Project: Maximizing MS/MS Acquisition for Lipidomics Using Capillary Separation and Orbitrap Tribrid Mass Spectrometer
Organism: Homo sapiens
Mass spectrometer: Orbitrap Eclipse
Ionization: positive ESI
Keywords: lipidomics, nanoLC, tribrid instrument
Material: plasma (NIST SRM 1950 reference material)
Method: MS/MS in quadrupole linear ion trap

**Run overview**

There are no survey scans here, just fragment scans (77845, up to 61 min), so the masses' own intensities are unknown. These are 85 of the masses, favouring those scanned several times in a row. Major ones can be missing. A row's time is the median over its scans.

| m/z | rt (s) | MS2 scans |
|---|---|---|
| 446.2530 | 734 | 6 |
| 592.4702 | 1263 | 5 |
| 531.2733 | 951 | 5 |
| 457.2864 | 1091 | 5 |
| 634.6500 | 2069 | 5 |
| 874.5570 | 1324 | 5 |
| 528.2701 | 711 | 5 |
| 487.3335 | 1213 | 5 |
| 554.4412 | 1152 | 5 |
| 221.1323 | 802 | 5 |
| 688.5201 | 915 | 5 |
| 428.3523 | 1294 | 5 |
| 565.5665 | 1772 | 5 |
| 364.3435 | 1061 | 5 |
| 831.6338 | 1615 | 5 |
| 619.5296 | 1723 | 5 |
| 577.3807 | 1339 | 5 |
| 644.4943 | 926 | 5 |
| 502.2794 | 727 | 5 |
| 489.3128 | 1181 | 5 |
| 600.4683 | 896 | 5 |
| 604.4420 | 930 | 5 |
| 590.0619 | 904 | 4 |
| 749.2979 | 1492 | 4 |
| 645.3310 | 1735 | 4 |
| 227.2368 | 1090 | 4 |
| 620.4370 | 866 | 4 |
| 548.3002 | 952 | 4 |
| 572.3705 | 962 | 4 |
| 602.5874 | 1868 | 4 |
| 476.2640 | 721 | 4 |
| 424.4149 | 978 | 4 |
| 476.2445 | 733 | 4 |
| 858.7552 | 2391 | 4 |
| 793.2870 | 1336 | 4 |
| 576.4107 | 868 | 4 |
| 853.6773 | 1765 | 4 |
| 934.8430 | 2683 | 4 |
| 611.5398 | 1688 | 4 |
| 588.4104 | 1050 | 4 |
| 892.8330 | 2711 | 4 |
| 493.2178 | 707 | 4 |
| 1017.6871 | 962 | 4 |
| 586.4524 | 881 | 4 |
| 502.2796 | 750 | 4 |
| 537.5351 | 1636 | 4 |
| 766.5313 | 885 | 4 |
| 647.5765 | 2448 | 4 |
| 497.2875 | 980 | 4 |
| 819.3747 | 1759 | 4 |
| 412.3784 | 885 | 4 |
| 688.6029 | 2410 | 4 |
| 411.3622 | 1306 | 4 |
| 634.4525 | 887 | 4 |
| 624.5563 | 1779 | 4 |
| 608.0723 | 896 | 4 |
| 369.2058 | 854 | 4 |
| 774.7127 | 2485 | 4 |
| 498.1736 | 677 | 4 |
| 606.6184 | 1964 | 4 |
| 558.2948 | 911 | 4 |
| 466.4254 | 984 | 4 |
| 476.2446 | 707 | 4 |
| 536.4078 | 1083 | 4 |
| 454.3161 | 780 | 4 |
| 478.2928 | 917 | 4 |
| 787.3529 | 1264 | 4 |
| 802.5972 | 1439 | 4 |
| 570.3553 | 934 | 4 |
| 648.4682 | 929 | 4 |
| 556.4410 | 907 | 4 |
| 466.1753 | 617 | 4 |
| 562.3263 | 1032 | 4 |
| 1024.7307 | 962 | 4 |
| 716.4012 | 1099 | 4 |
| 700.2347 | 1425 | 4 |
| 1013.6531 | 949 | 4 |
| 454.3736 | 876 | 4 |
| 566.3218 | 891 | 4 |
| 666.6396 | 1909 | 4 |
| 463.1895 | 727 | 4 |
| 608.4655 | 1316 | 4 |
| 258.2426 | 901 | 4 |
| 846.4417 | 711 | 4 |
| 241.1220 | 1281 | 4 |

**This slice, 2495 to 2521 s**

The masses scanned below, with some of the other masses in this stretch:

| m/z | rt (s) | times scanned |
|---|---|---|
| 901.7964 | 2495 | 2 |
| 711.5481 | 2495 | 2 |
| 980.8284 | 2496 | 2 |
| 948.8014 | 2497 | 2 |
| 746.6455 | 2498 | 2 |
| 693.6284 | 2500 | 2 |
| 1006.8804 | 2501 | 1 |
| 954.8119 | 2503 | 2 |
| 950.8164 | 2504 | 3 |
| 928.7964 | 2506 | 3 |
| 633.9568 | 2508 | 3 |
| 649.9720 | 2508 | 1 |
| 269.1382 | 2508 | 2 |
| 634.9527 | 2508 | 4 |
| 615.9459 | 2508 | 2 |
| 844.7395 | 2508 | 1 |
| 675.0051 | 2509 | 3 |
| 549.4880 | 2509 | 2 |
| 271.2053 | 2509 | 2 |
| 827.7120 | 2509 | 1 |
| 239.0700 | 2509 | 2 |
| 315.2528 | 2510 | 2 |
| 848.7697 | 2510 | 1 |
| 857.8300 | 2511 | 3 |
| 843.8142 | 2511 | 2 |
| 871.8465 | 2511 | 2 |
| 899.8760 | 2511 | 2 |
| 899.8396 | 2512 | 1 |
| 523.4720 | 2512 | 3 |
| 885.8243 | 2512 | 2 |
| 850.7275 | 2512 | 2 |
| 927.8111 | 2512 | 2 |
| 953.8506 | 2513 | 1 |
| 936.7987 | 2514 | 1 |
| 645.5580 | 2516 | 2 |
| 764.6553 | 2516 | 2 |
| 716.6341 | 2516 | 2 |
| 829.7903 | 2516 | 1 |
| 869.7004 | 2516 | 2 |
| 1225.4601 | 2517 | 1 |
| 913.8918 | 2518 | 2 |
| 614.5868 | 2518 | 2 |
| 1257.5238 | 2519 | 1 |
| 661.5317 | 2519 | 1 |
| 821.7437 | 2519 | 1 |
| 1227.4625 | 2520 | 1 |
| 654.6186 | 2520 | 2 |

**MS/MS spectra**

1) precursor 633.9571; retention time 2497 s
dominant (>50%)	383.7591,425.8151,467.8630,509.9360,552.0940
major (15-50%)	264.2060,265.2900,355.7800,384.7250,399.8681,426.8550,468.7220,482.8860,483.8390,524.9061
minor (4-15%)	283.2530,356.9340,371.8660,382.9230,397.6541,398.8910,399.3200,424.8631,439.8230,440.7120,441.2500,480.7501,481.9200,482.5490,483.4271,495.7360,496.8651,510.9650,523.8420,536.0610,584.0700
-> Likely inorganic or metal-containing ion.

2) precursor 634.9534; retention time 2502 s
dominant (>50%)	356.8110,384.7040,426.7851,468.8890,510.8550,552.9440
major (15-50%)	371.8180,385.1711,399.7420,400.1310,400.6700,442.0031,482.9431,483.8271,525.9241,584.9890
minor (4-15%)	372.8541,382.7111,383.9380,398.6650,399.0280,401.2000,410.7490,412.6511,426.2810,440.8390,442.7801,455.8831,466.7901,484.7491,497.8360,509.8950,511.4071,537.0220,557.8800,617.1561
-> Likely inorganic or metal-containing ion.

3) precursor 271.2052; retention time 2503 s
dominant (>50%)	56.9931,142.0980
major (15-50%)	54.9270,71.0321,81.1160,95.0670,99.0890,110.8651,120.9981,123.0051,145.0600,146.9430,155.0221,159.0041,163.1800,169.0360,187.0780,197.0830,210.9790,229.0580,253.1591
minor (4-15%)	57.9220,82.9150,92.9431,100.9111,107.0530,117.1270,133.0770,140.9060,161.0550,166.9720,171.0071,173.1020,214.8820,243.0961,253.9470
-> No confident formula. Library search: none.

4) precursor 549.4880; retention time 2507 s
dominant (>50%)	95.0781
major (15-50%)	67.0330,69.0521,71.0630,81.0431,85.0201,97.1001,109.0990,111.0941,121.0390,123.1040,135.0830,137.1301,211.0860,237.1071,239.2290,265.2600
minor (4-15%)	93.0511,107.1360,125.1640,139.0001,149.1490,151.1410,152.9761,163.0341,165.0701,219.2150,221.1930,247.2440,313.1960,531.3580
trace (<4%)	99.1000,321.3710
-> The ion is C35H65O4+. A better scan would help confirm this.

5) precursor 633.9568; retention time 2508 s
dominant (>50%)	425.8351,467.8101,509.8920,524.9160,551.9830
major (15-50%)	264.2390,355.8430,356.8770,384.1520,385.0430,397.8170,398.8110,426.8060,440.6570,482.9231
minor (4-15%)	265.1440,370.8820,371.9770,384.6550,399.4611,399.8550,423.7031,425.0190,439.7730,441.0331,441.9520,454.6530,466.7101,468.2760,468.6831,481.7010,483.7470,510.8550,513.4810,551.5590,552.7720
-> Likely inorganic or metal-containing ion.

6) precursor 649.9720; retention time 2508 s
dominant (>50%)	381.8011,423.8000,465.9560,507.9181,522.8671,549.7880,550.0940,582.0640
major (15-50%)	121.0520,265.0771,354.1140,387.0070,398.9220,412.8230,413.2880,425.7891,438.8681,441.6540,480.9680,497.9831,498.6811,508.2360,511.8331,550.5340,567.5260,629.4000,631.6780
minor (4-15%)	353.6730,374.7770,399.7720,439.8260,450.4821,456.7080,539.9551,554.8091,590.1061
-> Likely inorganic or metal-containing ion.

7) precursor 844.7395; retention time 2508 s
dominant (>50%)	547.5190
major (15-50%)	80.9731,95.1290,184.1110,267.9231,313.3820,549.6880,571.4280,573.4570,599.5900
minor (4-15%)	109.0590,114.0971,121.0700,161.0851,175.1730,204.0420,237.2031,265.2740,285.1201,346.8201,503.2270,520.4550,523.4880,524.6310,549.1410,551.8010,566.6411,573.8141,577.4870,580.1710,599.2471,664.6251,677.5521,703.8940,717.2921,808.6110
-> Peaks explained: 520.4550 C29H62NO6+, 184.1110 C13H14N+. Tentative composition C53H98NO6+.

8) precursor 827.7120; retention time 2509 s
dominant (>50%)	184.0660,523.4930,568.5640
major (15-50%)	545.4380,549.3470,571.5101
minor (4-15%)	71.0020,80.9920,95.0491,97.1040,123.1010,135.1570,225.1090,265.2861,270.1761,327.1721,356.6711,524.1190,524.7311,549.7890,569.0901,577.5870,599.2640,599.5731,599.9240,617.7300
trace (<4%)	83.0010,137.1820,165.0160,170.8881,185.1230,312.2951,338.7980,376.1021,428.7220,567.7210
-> Tentative composition C51H96NaO6+. This ion alone may not settle the call.

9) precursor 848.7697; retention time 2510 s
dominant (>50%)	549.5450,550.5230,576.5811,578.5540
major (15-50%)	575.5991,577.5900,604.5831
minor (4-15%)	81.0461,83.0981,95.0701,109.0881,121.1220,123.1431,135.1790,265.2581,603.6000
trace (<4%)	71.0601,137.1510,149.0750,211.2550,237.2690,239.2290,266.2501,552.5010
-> Tentative composition C53H102NO6+.

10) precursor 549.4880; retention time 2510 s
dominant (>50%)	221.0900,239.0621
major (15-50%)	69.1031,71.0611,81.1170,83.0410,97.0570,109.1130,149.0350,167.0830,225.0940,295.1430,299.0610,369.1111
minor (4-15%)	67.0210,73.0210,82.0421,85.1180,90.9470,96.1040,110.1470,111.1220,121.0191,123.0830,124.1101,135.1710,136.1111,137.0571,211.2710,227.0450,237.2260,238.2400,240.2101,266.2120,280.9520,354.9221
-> Tentative composition C35H65O4+. A better scan would help confirm this. Some main peaks are unassigned, so the spectrum may be mixed.

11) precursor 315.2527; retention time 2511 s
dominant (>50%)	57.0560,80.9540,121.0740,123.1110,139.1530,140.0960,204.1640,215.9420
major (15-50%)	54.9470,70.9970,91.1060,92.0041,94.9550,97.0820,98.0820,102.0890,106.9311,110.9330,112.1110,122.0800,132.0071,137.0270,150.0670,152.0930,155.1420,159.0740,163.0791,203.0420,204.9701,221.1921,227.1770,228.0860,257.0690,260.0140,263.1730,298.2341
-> Tentative composition C18H35O4+. A better scan would help confirm this. Some main peaks are unassigned, so the spectrum may be mixed.

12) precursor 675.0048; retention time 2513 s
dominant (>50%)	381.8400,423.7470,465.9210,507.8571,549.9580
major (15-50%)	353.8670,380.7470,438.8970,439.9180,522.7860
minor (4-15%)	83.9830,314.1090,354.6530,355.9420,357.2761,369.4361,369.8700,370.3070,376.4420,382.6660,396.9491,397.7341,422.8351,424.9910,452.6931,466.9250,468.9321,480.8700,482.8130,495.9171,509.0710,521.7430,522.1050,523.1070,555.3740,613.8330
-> Likely inorganic or metal-containing ion.

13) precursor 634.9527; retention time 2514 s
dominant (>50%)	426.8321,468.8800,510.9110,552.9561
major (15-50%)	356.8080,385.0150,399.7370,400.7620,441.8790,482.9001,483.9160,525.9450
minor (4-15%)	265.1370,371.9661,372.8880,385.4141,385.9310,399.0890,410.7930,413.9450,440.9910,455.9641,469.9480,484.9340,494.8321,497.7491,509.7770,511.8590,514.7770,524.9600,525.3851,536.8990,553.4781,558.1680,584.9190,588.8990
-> Likely inorganic or metal-containing ion.

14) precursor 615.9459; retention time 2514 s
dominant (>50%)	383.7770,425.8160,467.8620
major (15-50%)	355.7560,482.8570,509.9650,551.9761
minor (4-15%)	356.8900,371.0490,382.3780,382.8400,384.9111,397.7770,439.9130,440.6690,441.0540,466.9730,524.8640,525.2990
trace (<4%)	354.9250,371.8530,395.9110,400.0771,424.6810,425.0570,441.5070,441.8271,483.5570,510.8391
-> Likely inorganic or metal-containing ion.

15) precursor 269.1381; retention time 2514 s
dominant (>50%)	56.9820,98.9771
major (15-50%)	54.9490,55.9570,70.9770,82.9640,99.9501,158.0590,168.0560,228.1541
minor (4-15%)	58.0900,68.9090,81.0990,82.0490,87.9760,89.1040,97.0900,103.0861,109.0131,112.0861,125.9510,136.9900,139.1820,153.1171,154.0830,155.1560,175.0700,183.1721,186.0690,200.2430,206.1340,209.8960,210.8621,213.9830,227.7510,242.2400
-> No confident formula. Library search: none.

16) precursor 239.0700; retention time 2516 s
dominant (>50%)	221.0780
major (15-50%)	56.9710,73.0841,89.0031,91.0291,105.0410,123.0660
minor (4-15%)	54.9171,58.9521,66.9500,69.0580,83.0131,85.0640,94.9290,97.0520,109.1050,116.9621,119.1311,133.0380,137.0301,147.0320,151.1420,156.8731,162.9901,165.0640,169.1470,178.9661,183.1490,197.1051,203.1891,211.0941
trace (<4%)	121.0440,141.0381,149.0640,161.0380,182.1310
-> Tentative composition C15H11O3+. Possibly formed in the source. Some main peaks are unassigned, so the spectrum may be mixed.

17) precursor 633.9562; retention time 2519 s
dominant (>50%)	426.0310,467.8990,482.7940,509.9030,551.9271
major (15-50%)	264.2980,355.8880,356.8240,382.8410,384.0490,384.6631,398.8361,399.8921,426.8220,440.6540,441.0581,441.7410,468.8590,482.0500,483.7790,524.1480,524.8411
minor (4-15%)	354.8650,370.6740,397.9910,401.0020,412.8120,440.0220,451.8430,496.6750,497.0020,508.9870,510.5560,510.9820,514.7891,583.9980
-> Likely inorganic or metal-containing ion.

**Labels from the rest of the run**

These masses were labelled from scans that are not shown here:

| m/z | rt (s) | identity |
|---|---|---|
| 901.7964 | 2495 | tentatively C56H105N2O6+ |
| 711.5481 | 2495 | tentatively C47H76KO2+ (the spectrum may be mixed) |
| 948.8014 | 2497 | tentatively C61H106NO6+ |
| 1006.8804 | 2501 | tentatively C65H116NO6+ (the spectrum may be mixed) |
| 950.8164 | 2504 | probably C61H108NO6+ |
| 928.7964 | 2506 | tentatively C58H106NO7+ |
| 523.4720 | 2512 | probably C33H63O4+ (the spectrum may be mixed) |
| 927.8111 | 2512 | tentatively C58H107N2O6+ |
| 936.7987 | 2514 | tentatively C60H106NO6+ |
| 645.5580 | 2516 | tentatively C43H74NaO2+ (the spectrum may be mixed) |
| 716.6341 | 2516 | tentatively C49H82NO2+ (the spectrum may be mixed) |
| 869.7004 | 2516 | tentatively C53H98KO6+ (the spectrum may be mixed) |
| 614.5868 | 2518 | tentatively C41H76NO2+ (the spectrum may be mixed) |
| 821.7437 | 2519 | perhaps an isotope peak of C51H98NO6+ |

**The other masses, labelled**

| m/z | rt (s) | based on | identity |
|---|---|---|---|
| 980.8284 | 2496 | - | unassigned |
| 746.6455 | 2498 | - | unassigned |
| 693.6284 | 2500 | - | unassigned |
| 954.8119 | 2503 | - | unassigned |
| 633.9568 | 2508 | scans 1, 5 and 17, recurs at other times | probably an inorganic or metal-containing ion (perhaps background, or a peak's tail) |
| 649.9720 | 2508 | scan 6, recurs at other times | probably an inorganic or metal-containing ion (perhaps background, or a peak's tail) |
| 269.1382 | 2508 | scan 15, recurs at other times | unassigned (perhaps background, or a peak's tail) |
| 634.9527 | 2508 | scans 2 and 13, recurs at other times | probably an inorganic or metal-containing ion (perhaps background, or a peak's tail) |
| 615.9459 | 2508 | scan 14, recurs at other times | probably an inorganic or metal-containing ion (perhaps background, or a peak's tail) |
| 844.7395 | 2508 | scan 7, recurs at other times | tentatively C53H98NO6+ (perhaps background, or a peak's tail) |
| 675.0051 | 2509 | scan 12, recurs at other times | probably an inorganic or metal-containing ion (perhaps background, or a peak's tail) |
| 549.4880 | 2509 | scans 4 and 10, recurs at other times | probably C35H65O4+ (perhaps background, or a peak's tail) |
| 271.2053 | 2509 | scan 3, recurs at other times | unassigned (perhaps background, or a peak's tail) |
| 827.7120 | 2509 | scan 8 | tentatively C51H96NaO6+ |
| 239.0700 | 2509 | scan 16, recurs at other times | tentatively C15H11O3+ (the spectrum may be mixed) (perhaps background, or a peak's tail) |
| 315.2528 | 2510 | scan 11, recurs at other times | tentatively C18H35O4+ (the spectrum may be mixed) (perhaps background, or a peak's tail) |
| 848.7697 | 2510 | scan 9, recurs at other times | tentatively C53H102NO6+ (perhaps background, or a peak's tail) |
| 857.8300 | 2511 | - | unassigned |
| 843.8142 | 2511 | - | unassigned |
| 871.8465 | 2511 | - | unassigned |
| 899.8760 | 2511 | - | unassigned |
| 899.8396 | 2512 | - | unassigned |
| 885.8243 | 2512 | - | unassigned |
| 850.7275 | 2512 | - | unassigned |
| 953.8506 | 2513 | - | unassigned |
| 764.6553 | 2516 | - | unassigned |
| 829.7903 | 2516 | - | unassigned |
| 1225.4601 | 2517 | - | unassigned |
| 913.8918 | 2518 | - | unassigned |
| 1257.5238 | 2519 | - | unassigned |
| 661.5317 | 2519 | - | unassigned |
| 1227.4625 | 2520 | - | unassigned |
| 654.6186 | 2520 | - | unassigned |